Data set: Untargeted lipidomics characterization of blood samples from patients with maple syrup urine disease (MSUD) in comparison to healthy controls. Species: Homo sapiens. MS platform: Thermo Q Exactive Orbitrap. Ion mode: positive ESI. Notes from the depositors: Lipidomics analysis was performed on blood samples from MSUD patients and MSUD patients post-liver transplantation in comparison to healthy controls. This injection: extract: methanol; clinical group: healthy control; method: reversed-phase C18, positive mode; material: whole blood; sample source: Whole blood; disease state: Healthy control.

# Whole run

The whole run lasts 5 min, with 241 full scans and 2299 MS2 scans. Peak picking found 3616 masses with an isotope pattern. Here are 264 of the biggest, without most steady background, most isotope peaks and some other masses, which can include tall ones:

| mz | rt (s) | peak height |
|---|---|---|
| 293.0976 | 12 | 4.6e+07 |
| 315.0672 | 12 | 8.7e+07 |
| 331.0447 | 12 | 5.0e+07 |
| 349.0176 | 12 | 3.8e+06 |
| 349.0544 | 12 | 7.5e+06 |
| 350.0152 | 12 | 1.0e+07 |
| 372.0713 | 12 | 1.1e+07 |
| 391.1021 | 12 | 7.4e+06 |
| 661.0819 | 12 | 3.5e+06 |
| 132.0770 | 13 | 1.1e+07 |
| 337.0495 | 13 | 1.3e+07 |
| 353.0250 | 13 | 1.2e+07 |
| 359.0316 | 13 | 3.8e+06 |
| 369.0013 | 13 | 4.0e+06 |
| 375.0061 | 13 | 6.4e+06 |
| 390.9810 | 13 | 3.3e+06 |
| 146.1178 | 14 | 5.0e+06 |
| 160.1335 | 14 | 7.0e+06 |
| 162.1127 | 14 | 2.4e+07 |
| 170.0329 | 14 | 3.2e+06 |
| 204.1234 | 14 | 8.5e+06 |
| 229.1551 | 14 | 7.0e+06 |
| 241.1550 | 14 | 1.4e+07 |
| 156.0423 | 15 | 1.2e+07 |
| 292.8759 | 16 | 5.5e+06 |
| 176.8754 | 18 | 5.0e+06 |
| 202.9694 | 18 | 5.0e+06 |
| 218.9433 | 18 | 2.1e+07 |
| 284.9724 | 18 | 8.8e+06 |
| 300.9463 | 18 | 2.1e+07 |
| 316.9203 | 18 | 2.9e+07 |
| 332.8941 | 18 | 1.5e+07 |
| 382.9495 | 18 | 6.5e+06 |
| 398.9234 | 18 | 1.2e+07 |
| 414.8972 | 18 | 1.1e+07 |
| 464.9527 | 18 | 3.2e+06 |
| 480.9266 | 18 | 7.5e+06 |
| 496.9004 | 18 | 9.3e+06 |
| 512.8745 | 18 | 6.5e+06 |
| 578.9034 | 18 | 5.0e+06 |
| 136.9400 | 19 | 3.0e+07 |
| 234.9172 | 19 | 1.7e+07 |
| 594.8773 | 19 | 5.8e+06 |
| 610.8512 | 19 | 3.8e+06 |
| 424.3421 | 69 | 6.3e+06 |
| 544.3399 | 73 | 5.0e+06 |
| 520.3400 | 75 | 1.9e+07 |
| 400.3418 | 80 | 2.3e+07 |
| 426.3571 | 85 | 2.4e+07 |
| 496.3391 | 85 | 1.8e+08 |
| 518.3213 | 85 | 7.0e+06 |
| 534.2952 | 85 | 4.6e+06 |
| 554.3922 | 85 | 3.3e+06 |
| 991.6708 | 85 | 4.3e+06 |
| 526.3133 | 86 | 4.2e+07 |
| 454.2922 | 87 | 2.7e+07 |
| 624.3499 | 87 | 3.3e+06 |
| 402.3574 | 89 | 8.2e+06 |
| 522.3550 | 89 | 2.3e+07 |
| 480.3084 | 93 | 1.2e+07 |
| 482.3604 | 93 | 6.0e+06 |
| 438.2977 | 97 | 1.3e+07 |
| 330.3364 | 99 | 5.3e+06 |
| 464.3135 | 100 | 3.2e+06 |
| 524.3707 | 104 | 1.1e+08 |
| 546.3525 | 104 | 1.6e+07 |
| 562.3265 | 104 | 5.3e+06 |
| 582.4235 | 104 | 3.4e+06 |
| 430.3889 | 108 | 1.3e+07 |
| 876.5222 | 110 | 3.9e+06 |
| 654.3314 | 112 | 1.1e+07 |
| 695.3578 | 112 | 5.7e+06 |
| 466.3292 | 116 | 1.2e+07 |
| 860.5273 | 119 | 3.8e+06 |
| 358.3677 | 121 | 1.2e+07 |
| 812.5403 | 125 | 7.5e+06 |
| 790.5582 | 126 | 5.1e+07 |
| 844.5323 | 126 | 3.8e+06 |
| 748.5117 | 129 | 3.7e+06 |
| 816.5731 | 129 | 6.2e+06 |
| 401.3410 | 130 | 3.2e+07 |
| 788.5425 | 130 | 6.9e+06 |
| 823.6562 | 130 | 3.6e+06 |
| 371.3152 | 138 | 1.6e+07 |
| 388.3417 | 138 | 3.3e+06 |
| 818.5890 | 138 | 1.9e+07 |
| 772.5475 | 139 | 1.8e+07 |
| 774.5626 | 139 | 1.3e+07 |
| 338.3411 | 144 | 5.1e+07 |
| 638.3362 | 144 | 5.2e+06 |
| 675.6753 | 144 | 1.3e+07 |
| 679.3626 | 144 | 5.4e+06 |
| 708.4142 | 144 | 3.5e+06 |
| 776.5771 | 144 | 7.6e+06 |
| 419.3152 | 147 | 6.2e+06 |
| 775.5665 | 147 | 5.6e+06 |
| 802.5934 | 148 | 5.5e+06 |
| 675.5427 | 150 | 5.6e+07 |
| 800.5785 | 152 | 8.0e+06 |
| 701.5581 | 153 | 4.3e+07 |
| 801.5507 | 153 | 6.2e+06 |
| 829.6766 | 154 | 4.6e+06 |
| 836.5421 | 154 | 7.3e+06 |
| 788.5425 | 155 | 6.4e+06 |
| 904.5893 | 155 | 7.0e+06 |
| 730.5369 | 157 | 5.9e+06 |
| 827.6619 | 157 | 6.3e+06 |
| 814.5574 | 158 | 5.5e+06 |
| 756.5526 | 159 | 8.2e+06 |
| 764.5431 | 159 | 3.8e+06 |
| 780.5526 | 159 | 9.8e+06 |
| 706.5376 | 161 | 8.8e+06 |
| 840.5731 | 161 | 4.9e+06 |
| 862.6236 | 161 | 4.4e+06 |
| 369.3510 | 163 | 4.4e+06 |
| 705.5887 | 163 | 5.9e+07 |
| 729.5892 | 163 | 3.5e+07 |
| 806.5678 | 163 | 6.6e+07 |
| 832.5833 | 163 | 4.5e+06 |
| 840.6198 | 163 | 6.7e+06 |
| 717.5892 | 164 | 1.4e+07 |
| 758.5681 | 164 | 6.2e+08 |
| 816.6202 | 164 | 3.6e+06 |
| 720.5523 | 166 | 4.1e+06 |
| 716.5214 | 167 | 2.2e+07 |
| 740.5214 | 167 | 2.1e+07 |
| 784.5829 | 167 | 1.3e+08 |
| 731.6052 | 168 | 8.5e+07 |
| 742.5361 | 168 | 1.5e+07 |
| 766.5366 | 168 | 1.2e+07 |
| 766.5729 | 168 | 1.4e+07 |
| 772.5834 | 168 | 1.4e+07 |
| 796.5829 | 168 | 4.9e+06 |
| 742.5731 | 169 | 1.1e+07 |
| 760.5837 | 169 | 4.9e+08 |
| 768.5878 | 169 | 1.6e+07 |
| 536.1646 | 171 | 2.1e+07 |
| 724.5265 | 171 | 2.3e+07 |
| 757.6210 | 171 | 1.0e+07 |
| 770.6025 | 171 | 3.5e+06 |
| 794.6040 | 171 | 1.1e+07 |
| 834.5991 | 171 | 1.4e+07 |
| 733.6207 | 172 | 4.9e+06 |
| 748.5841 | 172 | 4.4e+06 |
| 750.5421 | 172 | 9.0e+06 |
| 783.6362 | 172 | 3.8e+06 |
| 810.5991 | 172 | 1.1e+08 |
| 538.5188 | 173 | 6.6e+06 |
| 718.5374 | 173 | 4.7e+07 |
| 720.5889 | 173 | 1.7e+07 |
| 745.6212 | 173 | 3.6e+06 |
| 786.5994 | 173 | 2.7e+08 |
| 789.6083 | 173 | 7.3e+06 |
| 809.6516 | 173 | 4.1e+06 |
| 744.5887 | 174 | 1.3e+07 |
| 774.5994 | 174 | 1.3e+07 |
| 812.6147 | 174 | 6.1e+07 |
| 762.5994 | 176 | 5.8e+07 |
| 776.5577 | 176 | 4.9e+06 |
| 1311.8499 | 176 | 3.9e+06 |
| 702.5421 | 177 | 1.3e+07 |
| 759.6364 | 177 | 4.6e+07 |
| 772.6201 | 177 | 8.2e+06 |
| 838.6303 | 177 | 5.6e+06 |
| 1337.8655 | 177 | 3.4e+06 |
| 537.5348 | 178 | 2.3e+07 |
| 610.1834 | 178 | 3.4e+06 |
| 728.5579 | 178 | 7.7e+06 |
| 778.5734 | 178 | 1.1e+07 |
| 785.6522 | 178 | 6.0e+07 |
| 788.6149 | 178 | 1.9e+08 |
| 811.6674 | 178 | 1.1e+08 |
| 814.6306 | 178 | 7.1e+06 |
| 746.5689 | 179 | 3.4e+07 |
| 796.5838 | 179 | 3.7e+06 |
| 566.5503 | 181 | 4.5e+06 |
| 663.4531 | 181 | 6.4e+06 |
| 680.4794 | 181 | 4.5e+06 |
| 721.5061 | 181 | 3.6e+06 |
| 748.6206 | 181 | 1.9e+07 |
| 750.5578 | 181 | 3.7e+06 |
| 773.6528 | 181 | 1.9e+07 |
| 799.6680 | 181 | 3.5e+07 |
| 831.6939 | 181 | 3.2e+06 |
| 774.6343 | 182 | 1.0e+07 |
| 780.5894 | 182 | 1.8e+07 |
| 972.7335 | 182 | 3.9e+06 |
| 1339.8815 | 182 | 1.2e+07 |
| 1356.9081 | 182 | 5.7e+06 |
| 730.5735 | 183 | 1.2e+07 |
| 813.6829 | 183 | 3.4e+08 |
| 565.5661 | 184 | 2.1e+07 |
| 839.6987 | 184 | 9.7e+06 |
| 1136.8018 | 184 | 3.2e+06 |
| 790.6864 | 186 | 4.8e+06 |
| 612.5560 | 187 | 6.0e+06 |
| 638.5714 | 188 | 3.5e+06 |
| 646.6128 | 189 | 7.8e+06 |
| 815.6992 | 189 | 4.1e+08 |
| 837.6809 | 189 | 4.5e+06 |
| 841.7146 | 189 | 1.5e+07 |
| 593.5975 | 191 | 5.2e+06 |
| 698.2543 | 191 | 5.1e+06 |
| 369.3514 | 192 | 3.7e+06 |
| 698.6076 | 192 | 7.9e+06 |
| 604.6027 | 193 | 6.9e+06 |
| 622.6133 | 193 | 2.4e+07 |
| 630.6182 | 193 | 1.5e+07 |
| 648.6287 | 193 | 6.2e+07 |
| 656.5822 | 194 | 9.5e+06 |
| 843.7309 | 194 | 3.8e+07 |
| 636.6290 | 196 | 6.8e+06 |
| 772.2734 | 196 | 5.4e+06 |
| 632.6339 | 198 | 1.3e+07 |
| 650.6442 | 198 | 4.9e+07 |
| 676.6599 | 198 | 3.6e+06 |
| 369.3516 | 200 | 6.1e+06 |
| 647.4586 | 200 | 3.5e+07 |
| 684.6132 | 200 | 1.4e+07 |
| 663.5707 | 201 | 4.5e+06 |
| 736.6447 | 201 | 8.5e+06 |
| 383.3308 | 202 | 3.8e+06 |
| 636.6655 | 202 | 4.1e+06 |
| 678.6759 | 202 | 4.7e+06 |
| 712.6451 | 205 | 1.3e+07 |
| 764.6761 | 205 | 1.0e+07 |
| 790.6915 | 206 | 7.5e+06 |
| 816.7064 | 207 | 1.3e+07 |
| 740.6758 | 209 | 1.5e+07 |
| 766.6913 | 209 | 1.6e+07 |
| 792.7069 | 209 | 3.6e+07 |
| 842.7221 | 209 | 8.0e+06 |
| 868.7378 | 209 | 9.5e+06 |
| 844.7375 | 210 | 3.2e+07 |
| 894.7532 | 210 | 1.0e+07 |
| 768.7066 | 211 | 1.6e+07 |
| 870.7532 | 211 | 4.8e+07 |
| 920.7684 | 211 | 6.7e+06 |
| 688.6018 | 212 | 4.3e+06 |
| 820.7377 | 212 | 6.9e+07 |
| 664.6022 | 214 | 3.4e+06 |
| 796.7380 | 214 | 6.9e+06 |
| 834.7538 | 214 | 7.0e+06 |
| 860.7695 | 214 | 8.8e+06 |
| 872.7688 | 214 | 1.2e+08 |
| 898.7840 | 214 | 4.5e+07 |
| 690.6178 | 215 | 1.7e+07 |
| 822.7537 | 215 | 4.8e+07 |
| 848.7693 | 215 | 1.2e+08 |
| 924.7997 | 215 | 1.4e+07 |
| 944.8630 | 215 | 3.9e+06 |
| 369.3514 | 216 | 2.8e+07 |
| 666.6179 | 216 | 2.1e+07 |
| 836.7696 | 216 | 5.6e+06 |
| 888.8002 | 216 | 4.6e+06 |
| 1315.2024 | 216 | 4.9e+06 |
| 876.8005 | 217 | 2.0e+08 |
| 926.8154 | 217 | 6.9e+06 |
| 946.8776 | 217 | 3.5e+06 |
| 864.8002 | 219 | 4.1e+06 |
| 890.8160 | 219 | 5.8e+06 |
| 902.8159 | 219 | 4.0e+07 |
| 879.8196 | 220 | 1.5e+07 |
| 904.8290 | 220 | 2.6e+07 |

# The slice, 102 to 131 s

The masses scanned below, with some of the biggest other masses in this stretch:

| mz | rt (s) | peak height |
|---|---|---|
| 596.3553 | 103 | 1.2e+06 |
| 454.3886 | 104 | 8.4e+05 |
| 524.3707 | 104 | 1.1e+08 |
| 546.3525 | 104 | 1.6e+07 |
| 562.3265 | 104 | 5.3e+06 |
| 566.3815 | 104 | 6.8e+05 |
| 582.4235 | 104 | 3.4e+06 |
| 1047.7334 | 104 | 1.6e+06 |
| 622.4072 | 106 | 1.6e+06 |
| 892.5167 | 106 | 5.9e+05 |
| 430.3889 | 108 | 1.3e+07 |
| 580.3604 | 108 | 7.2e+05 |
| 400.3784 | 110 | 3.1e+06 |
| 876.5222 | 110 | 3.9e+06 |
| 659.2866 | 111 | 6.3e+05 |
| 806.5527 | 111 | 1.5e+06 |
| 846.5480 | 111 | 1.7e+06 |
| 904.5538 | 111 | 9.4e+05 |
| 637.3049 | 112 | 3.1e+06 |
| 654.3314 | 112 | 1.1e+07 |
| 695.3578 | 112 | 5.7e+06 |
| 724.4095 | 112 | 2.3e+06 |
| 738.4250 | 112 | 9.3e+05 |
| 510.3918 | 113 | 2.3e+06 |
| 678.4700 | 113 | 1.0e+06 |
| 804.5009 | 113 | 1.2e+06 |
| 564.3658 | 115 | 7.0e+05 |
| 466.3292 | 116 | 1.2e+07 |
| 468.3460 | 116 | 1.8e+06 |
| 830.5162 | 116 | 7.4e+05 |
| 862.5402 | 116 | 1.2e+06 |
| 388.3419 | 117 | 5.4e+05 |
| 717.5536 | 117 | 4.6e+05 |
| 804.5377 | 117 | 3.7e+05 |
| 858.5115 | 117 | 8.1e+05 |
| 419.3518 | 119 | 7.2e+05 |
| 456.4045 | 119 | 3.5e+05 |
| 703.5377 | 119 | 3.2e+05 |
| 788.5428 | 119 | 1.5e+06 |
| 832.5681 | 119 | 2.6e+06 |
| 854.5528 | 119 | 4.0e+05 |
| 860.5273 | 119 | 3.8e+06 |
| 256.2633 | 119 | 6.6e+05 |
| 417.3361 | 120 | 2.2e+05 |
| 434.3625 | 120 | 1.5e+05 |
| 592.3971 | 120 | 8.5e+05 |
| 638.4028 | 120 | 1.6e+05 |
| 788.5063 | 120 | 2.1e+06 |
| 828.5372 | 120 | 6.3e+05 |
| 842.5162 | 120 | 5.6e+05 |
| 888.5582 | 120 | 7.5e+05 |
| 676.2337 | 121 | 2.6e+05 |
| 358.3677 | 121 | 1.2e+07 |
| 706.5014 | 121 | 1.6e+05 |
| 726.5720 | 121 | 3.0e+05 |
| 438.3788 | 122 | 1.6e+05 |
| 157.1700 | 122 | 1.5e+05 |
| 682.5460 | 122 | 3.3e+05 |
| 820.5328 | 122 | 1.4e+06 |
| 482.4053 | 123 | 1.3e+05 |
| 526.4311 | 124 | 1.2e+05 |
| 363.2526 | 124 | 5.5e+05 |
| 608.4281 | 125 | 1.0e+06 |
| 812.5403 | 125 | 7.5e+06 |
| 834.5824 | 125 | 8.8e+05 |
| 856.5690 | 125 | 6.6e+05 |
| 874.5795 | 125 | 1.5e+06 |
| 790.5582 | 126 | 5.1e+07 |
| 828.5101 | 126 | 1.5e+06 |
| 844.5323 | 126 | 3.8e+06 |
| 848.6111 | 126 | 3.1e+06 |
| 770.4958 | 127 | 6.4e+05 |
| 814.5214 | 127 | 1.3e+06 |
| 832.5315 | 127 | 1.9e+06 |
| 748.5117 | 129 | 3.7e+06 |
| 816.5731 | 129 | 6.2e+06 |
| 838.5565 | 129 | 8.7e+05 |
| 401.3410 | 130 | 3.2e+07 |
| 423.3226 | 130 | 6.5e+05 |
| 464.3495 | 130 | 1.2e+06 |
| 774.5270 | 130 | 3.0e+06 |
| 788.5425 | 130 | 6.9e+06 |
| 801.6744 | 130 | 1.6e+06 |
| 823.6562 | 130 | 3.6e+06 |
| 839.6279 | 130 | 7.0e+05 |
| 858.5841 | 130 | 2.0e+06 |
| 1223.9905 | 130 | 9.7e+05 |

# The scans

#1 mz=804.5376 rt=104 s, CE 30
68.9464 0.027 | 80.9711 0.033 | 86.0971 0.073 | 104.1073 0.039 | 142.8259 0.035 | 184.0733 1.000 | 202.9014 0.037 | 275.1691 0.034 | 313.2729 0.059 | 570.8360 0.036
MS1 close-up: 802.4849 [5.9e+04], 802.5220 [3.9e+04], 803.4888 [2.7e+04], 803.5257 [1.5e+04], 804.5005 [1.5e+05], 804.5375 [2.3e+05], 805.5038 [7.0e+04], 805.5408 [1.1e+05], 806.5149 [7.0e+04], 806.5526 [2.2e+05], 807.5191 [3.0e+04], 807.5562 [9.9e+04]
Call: Ion C42H79NO11P+, likely [M+H]+ of C42H78NO11P; structure open. A better scan would help confirm this.
Annotated peaks: 86.0971 C5H12N+; 184.0733 C5H15NO4P+

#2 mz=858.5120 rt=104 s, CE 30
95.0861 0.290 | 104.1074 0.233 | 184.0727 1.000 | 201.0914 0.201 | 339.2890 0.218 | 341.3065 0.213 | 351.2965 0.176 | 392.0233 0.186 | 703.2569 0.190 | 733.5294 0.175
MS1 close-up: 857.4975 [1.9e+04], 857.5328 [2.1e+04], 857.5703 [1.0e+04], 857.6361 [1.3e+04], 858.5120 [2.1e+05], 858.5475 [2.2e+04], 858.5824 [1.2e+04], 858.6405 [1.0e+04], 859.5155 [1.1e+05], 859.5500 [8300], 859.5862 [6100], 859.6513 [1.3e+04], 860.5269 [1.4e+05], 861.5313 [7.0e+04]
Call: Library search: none. No confident formula. Fragments with one fitting formula: 104.1074 C5H14NO+, 95.0861 C7H11+. Possible markers: 104.1074 (choline).

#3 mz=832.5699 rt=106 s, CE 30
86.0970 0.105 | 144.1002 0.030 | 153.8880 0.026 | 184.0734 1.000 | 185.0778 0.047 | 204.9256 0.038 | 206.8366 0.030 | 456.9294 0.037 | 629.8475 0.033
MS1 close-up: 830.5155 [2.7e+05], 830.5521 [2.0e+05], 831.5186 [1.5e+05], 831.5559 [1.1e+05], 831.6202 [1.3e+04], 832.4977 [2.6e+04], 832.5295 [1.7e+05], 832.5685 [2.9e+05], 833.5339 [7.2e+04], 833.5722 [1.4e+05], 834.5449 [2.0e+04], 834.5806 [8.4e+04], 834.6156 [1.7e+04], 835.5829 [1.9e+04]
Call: Best ion formula, uncertain: C44H83NO11P+. Likely class: Glycerophospholipids.
Structure candidates for C44H82NO11P [M+H]+, most likely first: p-isopgf2-pc, CCCCCCCCCCCCCCCC(=O)OCC(COP(=O)([O-])OCC[N+](C)(C)C)OC(=O)CCCC=CCC1C(O)CC(O)C1C=CC(O)CCCCC 0.10; CCCCCCCCCCCCCCCC(=O)OC(COC(=O)CCCCCCC1C(O)CC(=O)C1C=CC(O)CCCCC)COP(=O)([O-])OCC[N+](C)(C)C 0.03; not listed 0.87
Annotated peaks: 86.0970 C5H12N+; 184.0734 C5H15NO4P+

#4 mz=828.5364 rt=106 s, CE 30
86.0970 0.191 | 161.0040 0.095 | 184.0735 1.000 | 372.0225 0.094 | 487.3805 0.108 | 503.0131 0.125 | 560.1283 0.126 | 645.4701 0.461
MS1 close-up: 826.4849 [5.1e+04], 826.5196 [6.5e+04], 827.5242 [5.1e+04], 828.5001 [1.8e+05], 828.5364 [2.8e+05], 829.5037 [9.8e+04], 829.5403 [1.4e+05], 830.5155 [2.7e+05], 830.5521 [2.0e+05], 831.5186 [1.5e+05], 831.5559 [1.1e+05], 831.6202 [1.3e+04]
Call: Ion C44H79NO11P+, likely [M+H]+ of C44H78NO11P; structure open. A better scan would help confirm this.
Structure candidates for C44H78NO11P [M+H]+, most likely first: CCCCCC=CCC1C(=CC2OC2CCCC(=O)OC(COC(=O)CCCCCCCCCCCCCCC)COP(=O)([O-])OCC[N+](C)(C)C)C(=O)CC1O 0.30; CCCCCCC=CCCCCCCCC(=O)OCC(COP(=O)([O-])OCC[N+](C)(C)C)OC(=O)CCCC=CCC1C(O)CC(=O)C1C=CC(O)CCCCC 0.03; CCCCCCC=CCCCCCCCC(=O)OC(COC(=O)CCCC=CCC1C(O)CC(=O)C1C=CC(O)CCCCC)COP(=O)([O-])OCC[N+](C)(C)C 0.03; not listed 0.64
Annotated peaks: 86.0970 C5H12N+; 184.0735 C5H15NO4P+; 487.3805 C31H51O4+

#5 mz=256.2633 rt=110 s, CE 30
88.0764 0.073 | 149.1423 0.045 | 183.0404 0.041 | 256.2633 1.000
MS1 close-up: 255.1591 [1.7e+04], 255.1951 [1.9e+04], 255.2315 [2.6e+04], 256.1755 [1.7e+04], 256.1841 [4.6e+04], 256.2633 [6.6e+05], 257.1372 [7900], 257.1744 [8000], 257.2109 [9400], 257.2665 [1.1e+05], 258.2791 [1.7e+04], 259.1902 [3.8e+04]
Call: The ion is C16H34NO+.

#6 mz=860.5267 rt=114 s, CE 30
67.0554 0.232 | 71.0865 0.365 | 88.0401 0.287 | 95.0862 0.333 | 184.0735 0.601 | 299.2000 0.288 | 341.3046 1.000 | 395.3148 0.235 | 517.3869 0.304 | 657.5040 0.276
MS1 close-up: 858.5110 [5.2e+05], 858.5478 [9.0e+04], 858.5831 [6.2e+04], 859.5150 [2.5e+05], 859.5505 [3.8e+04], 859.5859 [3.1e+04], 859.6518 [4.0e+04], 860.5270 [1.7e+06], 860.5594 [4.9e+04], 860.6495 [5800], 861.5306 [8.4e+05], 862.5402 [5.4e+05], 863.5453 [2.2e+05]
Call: Best ion formula, uncertain: C44H79NO13P+. A better scan would help confirm this.
Annotated peaks: 67.0554 C5H7+; 71.0865 C5H11+; 88.0401 C3H6NO2+; 95.0862 C7H11+; 184.0735 C5H15NO4P+; 299.2000 C13H32O5P+; 657.5040 C41H70O4P+

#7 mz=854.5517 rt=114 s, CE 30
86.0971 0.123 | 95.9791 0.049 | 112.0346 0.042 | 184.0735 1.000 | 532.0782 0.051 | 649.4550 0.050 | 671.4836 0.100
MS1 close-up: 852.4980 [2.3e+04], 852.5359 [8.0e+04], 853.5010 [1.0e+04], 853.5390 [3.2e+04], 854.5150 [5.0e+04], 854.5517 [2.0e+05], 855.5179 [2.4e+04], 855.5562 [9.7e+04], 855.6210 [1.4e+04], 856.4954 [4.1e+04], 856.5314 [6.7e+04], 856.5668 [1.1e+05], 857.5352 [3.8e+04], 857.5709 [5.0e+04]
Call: Best ion formula, uncertain: C44H82NNaO11P+. Another ion of the same compound would help confirm this.
Annotated peaks: 86.0971 C5H12N+

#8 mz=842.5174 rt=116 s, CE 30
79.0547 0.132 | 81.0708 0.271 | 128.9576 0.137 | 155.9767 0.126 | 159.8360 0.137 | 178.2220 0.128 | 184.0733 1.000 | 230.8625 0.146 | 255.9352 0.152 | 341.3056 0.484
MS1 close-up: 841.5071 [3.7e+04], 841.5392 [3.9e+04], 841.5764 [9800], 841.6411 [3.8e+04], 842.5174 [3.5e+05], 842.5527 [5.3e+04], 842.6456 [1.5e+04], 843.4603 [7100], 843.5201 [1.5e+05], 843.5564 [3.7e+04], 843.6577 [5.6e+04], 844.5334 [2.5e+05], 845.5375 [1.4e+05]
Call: Best ion formula, uncertain: C44H77NO12P+. Another ion of the same compound would help confirm this.
Annotated peaks: 79.0547 C6H7+; 81.0708 C6H9+; 184.0733 C5H15NO4P+; 341.3056 C21H41O3+

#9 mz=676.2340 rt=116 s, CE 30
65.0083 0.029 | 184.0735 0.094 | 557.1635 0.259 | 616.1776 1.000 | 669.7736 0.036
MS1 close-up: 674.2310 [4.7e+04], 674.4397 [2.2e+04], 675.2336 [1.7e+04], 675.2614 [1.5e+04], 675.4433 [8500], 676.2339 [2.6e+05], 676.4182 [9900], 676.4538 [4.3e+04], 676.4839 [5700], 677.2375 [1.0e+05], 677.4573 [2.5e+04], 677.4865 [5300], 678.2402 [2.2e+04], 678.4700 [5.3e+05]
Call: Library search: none. Ranked ion formulas (unconfirmed): C43H34NO7+, score 0.16.

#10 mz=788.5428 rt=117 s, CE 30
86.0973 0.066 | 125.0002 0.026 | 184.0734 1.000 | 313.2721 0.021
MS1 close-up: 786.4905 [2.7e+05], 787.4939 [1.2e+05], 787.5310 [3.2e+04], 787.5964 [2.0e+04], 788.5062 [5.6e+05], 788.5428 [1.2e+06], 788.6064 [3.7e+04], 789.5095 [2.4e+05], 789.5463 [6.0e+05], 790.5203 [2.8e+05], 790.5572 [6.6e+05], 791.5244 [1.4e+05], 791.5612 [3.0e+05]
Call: Likely the lipid PS 36:2 (C42H78NO10P, [M+H]+).
Annotated peaks: 86.0973 C5H12N+; 184.0734 C5H15NO4P+

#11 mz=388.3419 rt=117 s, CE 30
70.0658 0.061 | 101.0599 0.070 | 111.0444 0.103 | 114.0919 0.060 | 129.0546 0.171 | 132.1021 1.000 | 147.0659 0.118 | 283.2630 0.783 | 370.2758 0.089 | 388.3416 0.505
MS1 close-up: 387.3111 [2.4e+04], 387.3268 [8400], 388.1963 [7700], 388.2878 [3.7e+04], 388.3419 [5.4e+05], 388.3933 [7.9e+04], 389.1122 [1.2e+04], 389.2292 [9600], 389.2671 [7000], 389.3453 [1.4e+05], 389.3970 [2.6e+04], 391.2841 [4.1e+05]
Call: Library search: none. No confident formula. Fragments with one fitting formula: 114.0919 C6H12NO+, 70.0658 C4H8N+.

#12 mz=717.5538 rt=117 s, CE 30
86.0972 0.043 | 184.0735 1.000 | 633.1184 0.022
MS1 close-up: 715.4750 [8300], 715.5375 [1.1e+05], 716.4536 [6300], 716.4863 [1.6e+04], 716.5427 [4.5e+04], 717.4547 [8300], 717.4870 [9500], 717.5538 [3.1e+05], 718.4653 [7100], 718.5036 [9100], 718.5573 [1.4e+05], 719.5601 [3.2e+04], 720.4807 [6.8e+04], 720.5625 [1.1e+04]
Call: Ion C39H78N2O7P+, likely [M+H]+ of C39H77N2O7P; structure open.
Annotated peaks: 86.0972 C5H12N+; 184.0735 C5H15NO4P+

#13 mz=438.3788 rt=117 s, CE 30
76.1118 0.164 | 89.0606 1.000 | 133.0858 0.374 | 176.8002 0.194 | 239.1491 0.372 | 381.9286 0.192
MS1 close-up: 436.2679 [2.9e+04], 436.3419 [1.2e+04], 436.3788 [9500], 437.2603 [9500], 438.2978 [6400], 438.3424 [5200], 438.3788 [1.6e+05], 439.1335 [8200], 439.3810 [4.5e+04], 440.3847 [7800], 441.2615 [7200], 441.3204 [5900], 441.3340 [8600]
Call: Ion C23H52NO6+, likely [M+NH4]+ of C23H48O6; structure open. Likely class: Organooxygen compounds. A better scan would help confirm this.
Annotated peaks: 239.1491 C10H23O6+ (loss of C13H29N)

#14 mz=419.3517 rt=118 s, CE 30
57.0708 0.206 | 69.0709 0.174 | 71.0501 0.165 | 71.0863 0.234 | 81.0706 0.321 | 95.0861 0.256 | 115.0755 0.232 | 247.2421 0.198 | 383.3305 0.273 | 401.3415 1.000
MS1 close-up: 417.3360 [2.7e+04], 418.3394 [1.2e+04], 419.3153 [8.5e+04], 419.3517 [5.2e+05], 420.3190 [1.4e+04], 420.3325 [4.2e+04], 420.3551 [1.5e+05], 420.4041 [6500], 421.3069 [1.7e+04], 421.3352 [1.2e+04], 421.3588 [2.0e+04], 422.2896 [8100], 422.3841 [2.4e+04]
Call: Ion C27H47O3+, likely [M+H]+ of C27H46O3; structure open. Likely class: Steroids and steroid derivatives.
Structure candidates for C27H46O3 [M+H]+, most likely first: CC(C)CCCC(C)C1CCC2C3CC(=O)C4CC(O)C(O)CC4(C)C3CCC12C 0.06; cholestan-6-oxo-3,5-diol (LMST01010126), CC(C)CCCC(C)C1CCC2C3CC(=O)C4(O)CC(O)CCC4(C)C3CCC12C 0.05; CC(C)CCCC(C)C1CCC2C3CCC4(O)C(O)C(=O)CCC4(C)C3CCC12C 0.03; not listed 0.86
Annotated peaks: 57.0708 C4H9+; 69.0709 C5H9+; 71.0501 C4H7O+; 71.0863 C5H11+; 81.0706 C6H9+; 95.0861 C7H11+; 115.0755 C6H11O2+

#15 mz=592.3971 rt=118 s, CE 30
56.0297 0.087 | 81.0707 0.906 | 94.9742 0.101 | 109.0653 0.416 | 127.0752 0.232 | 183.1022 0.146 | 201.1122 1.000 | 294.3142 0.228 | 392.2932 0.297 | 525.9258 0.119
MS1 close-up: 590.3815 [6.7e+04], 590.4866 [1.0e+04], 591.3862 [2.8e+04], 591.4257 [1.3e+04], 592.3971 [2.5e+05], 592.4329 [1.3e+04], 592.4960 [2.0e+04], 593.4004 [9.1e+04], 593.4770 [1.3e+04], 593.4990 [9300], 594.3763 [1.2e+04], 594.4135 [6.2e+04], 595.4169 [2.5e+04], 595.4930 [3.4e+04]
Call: Tentatively the lipid PE 25:1 (C30H58NO8P, [M+H]+). A better scan would help confirm this.
Annotated peaks: 81.0707 C6H9+; 109.0653 C7H9O+; 127.0752 C7H11O2+; 183.1022 C10H15O3+; 201.1122 C10H17O4+; 392.2932 C20H43NO4P+

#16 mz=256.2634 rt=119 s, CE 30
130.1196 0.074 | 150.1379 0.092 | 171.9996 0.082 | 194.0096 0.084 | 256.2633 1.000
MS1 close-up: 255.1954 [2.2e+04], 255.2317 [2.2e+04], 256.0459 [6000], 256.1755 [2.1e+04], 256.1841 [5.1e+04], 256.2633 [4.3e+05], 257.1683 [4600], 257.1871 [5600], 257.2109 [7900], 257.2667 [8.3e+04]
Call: The ion is C16H34NO+. A better scan would help confirm this.

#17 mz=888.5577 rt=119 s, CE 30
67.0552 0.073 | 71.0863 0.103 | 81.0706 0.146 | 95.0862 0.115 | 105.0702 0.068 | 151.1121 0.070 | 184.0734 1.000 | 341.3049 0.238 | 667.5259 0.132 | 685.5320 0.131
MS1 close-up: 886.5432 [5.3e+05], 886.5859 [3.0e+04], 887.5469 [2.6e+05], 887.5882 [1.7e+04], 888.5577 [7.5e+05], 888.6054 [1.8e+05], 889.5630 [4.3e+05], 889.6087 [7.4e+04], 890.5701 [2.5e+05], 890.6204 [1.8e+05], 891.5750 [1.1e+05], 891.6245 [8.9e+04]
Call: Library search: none. No confident formula. Fragments with one fitting formula: 105.0702 C8H9+, 95.0862 C7H11+, 81.0706 C6H9+, 71.0863 C5H11+, 67.0552 C5H7+.

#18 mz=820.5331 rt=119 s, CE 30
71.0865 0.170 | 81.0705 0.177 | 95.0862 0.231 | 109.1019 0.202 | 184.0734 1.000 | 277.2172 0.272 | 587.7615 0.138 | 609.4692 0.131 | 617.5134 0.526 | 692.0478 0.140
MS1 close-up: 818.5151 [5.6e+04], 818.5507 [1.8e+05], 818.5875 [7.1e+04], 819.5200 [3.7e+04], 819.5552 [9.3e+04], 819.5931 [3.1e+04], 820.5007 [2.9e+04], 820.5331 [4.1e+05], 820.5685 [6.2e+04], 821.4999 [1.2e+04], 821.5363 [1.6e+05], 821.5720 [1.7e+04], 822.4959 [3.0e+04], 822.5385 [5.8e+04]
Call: Best ion formula, uncertain: C42H79NO12P+. A better scan would help confirm this.
Annotated peaks: 71.0865 C5H11+; 81.0705 C6H9+; 95.0862 C7H11+; 109.1019 C8H13+; 184.0734 C5H15NO4P+; 277.2172 C18H29O2+; 609.4692 C36H66O5P+

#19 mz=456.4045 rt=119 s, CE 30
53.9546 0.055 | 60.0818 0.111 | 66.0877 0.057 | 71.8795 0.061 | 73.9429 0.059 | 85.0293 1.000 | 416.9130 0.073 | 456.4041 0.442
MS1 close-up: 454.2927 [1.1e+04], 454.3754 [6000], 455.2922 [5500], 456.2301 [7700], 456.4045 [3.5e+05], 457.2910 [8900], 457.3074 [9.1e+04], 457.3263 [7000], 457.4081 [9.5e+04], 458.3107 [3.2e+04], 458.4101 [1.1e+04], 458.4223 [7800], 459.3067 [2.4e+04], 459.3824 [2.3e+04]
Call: Best ion formula, uncertain: C27H54NO4+. Likely class: Fatty Acyls.
Annotated peaks: 60.0818 C3H10N+; 85.0293 C4H5O2+; 456.4041 precursor

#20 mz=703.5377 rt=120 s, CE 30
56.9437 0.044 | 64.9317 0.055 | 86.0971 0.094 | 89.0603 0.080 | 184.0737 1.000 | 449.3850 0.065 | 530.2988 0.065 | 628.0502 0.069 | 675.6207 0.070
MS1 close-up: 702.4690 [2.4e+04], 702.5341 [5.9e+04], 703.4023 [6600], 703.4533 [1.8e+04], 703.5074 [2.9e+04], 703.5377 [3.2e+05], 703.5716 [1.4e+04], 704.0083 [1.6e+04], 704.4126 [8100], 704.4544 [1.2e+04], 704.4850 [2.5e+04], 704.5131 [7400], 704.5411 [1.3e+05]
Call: Tentatively the lipid SM 33:2;O3 (C38H75N2O7P, [M+H]+).
Annotated peaks: 86.0971 C5H12N+; 184.0737 C5H15NO4P+

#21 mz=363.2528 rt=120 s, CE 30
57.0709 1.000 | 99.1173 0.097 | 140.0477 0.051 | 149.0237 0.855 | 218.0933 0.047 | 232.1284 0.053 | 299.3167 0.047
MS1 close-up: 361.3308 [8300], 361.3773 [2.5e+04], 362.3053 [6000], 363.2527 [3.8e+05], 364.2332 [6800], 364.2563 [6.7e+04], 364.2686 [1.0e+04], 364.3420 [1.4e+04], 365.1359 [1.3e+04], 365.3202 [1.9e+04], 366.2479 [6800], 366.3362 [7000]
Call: Tentatively Diheptyl phthalate, CCCCCCCOC(=O)c1ccccc1C(=O)OCCCCCCC or a related isomer (C22H34O4, [M+H]+).
Annotated peaks: 57.0709 C4H9+; 99.1173 C7H15+; 149.0237 C8H5O3+

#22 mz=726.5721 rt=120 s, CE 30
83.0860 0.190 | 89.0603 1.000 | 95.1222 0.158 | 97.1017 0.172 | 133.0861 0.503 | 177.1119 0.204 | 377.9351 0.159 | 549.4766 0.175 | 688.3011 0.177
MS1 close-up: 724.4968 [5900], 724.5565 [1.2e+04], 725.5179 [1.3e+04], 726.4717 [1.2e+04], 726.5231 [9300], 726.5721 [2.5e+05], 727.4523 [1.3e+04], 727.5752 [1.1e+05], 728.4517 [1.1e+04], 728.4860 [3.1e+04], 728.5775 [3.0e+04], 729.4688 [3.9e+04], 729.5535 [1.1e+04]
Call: Tentatively CCCCCCCCC=CCCCCCCCCOCCOCCOCCOCCOCCOCCOCCOCCOCCOCCO or a related isomer (C38H76O11, [M+NH4]+).
Annotated peaks: 83.0860 C6H11+; 97.1017 C7H13+; 549.4766 C31H65O7+ (loss of C7H15NO4)

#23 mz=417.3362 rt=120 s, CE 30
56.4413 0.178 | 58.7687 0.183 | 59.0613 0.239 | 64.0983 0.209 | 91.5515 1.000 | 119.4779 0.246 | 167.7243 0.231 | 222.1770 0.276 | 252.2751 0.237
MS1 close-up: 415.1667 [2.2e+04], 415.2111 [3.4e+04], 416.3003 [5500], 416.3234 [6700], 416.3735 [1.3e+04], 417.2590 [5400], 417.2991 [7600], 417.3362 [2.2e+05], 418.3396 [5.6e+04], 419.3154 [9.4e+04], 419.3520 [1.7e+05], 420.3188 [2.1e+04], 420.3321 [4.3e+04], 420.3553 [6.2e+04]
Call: Best ion formula, uncertain: C27H45O3+. A better scan would help confirm this. Some main peaks are unassigned, so the spectrum may be mixed.

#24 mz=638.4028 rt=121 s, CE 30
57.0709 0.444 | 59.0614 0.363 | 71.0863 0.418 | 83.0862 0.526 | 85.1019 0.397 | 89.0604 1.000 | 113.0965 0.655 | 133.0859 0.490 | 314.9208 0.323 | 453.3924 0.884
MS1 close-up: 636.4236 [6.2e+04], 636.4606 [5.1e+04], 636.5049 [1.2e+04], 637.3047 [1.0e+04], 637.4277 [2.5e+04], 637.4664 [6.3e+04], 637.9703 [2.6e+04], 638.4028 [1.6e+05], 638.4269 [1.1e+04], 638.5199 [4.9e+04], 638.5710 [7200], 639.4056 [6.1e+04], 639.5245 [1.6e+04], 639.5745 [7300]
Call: Best ion formula, uncertain: C31H61NO10P+.
Annotated peaks: 57.0709 C4H9+; 71.0863 C5H11+; 83.0862 C6H11+; 85.1019 C6H13+; 89.0604 C4H9O2+; 113.0965 C7H13O+; 133.0859 C6H13O3+

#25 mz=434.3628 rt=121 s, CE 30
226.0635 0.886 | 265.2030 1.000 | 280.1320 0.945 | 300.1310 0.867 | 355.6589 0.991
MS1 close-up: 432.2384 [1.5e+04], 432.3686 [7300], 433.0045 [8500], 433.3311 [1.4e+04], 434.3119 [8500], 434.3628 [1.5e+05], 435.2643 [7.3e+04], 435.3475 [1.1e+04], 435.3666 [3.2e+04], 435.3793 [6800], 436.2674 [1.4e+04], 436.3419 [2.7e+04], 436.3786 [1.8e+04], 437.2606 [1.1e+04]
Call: Best ion formula, uncertain: C27H48NO3+. Some main peaks are unassigned, so the spectrum may be mixed.

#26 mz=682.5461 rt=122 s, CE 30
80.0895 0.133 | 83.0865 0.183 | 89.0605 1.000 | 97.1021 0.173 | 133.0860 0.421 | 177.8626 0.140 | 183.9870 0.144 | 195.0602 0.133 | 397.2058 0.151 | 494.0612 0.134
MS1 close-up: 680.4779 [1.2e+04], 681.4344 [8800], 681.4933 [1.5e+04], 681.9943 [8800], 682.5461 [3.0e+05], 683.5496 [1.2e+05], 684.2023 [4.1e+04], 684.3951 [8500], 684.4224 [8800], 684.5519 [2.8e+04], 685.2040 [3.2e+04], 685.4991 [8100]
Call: Tentatively CCCCCCCCC=CCCCCCCCCOCCOCCOCCOCCOCCOCCOCCOCCOCCO or a related isomer (C36H72O10, [M+NH4]+). A better scan would help confirm this.
Annotated peaks: 83.0865 C6H11+; 97.1021 C7H13+

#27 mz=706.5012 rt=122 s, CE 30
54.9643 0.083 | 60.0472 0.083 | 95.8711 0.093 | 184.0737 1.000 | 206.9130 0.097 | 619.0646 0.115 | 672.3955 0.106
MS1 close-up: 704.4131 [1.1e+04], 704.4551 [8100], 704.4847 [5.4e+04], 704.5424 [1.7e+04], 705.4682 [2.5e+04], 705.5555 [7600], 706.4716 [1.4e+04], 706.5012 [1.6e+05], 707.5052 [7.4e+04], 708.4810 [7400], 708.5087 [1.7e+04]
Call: Tentatively the lipid PS O-31:1 (C37H72NO9P, [M+H]+).
Annotated peaks: 184.0737 C5H15NO4P+

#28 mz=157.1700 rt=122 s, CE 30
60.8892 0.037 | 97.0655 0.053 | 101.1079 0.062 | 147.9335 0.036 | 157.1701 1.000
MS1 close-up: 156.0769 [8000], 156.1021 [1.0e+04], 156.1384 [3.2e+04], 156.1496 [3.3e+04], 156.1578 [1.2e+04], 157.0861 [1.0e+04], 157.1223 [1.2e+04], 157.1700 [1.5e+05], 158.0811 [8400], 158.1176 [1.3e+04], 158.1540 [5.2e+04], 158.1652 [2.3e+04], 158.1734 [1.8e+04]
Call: Best ion formula, uncertain: C9H21N2+.

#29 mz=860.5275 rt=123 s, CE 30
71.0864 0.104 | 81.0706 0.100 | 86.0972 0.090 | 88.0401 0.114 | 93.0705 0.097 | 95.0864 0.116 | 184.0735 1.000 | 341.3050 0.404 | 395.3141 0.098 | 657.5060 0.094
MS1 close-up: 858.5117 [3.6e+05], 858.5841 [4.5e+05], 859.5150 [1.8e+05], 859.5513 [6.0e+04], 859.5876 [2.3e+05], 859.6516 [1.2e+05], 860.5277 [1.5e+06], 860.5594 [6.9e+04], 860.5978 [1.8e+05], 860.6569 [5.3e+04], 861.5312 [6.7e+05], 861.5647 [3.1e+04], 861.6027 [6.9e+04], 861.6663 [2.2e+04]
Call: Best ion formula, uncertain: C44H79NO13P+.
Annotated peaks: 71.0864 C5H11+; 81.0706 C6H9+; 86.0972 C5H12N+; 88.0401 C3H6NO2+; 93.0705 C7H9+; 95.0864 C7H11+; 184.0735 C5H15NO4P+; 657.5060 C41H70O4P+

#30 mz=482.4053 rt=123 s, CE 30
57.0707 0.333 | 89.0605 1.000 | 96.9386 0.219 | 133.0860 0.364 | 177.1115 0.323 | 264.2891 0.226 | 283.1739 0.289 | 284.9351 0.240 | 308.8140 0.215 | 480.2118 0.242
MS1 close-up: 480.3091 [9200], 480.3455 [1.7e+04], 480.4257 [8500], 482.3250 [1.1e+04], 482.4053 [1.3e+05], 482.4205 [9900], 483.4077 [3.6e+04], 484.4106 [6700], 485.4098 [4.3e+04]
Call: The ion is C25H56NO7+. A better scan would help confirm this.

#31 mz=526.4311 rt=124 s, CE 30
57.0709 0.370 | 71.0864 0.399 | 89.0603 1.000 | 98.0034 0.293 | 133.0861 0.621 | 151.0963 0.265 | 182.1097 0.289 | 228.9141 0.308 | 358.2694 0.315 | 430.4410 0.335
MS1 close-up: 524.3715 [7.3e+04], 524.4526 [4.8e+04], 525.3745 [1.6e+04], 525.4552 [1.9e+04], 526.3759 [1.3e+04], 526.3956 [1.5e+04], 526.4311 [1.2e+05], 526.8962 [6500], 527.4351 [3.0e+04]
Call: Ion C27H60NO8+, likely [M+NH4]+ of C27H56O8; structure open.
Structure candidates for C27H56O8 [M+NH4]+, most likely first: CCCCCCCCCCCCCOCCOCCOCCOCCOCCOCCOCCO 0.43; not listed 0.57
Annotated peaks: 57.0709 C4H9+; 71.0864 C5H11+; 151.0963 C6H15O4+; 182.1097 C14H14+•

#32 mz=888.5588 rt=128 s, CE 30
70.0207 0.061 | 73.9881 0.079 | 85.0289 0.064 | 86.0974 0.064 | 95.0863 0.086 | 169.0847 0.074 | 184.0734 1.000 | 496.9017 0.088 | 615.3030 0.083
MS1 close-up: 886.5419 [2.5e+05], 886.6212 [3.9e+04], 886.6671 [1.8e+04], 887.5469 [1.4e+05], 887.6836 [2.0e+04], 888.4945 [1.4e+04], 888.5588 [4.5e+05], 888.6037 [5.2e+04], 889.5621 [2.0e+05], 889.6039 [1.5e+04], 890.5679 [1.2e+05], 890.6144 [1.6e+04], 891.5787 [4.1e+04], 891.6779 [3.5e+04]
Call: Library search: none. No confident formula. Fragments with one fitting formula: 95.0863 C7H11+, 86.0974 C5H12N+, 85.0289 C4H5O2+.

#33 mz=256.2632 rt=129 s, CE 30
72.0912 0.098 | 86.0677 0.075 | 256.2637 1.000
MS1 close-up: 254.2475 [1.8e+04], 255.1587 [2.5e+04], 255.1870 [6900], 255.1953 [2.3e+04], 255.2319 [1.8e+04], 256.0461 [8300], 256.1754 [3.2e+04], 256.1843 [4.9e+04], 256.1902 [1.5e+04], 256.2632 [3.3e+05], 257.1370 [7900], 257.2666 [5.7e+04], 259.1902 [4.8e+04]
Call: The ion is C16H34NO+. A better scan would help confirm this.

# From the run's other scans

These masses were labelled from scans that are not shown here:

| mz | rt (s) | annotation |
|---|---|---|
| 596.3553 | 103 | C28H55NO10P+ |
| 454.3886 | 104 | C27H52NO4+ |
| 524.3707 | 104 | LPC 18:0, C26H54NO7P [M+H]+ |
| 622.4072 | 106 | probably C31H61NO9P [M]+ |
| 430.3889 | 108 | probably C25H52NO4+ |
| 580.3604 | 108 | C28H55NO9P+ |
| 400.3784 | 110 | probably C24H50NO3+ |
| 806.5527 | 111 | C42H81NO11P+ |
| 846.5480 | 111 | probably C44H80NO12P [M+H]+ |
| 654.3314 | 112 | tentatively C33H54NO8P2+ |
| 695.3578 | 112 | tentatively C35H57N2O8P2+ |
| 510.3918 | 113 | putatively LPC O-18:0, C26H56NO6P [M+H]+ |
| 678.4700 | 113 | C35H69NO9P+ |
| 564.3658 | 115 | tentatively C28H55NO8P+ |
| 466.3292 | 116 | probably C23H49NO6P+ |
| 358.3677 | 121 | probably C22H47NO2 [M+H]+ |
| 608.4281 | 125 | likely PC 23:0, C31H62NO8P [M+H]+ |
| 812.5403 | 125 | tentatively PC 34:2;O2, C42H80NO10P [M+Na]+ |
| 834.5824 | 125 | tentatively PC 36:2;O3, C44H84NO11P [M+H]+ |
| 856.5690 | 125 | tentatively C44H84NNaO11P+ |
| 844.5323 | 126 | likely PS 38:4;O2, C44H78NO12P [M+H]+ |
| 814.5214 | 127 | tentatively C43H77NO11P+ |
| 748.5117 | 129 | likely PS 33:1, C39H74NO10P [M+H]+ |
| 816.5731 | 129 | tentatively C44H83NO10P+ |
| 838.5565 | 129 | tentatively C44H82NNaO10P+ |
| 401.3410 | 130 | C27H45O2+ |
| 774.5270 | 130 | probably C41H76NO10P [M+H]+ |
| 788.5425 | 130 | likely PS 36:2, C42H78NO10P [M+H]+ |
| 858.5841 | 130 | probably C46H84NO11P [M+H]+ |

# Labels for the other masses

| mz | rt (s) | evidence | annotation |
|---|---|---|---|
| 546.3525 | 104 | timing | probably [M+Na]+ of the molecule that gives 524.3707 (LPC 18:0) |
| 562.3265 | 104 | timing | probably [M+K]+ of the molecule that gives 524.3707 (LPC 18:0) |
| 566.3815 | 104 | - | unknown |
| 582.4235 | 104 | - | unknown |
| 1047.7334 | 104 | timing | probably [2M+H]+ of the molecule that gives 524.3707 (LPC 18:0) |
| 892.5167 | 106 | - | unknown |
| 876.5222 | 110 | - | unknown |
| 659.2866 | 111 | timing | probably [M+Na]+ of the molecule that gives 654.3314 (tentatively C33H50O8P2) |
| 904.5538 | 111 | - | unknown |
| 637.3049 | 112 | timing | probably [M+H]+ of the molecule that gives 654.3314 (tentatively C33H50O8P2) |
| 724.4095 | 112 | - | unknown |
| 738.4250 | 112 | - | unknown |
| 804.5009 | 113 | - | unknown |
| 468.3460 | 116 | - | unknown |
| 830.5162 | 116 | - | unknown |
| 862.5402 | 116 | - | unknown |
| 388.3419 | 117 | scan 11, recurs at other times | unknown (perhaps background, or a peak's tail) |
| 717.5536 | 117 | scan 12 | probably C39H77N2O7P [M+H]+ |
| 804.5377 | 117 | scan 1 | probably C42H78NO11P [M+H]+ |
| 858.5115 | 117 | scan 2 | unknown |
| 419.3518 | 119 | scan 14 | probably C27H46O3 [M+H]+ |
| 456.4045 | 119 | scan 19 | tentatively C27H54NO4+ |
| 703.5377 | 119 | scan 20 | tentatively SM 33:2;O3, C38H75N2O7P [M+H]+ |
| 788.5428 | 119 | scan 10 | likely PS 36:2, C42H78NO10P [M+H]+ |
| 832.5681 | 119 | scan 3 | tentatively C44H83NO11P+ |
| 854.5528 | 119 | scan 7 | tentatively C44H82NNaO11P+ |
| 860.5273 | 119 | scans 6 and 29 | tentatively C44H79NO13P+ |
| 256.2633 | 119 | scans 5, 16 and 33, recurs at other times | probably C16H34NO+ (perhaps background, or a peak's tail) |
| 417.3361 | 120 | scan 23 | tentatively C27H45O3+ (the spectrum may be mixed) |
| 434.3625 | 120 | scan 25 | tentatively C27H48NO3+ (the spectrum may be mixed) |
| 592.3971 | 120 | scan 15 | tentatively PE 25:1, C30H58NO8P [M+H]+ |
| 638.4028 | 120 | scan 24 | tentatively C31H61NO10P+ |
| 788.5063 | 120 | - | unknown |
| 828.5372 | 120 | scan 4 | probably C44H78NO11P [M+H]+ |
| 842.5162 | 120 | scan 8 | tentatively C44H77NO12P+ |
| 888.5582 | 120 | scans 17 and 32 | unknown |
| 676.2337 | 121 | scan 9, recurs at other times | unknown (perhaps background, or a peak's tail) |
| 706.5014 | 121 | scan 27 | tentatively PS O-31:1, C37H72NO9P [M+H]+ |
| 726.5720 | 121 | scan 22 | tentatively CCCCCCCCC=CCCCCCCCCOCCOCCOCCOCCOCCOCCOCCOCCOCCOCCO or an isomer, C38H76O11 [M+NH4]+, usually a lab contaminant |
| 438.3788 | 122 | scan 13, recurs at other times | probably C23H48O6 [M+NH4]+ (perhaps background, or a peak's tail) |
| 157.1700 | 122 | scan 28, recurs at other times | tentatively C9H21N2+ (perhaps background, or a peak's tail) |
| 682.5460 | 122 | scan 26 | tentatively CCCCCCCCC=CCCCCCCCCOCCOCCOCCOCCOCCOCCOCCOCCOCCO or an isomer, C36H72O10 [M+NH4]+, usually a lab contaminant |
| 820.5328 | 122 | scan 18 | tentatively C42H79NO12P+ |
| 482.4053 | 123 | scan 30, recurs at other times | probably C25H56NO7+ (perhaps background, or a peak's tail) |
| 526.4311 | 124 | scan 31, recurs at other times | probably C27H56O8 [M+NH4]+ (perhaps background, or a peak's tail) |
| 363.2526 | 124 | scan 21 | tentatively Diheptyl phthalate or an isomer, C22H34O4 [M+H]+, usually a lab contaminant |
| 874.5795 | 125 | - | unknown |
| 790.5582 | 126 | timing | probably [M+H]+ of the molecule that gives 812.5403 (tentatively PC 34:2;O2) |
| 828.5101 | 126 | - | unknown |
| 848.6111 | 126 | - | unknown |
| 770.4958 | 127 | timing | probably [M+Na]+ of the molecule that gives 748.5117 (likely PS 33:1) |
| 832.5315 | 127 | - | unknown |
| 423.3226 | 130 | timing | probably [M+Na]+ of the molecule that gives 401.3410 (C27H44O2) |
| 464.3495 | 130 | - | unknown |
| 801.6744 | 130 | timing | probably [2M+H]+ of the molecule that gives 401.3410 (C27H44O2) |
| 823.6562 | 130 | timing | probably [2M+Na]+ of the molecule that gives 401.3410 (C27H44O2) |
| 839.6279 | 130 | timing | probably [2M+K]+ of the molecule that gives 401.3410 (C27H44O2) |
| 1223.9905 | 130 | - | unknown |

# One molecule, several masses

- At 104 s, 4 masses probably come from one molecule, LPC 18:0 (C26H54NO7P): 524.3707 [M+H]+, 546.3525 [M+Na]+, 562.3265 [M+K]+ and 1047.7334 [2M+H]+.
- At 112 s, 3 masses probably come from one molecule, C33H50O8P2: 654.3314 [M+NH4]+, 637.3049 [M+H]+ and 659.2866 [M+Na]+.
- At 125 s, 2 masses probably come from one molecule, tentatively PC 34:2;O2 (C42H80NO10P): 812.5403 [M+Na]+ and 790.5582 [M+H]+.
- At 129 s, 2 masses probably come from one molecule, likely PS 33:1 (C39H74NO10P): 748.5117 [M+H]+ and 770.4958 [M+Na]+.
- At 130 s, 5 masses probably come from one molecule, C27H44O2: 401.3410 [M+H]+, 423.3226 [M+Na]+, 801.6744 [2M+H]+, 823.6562 [2M+Na]+ and 839.6279 [2M+K]+.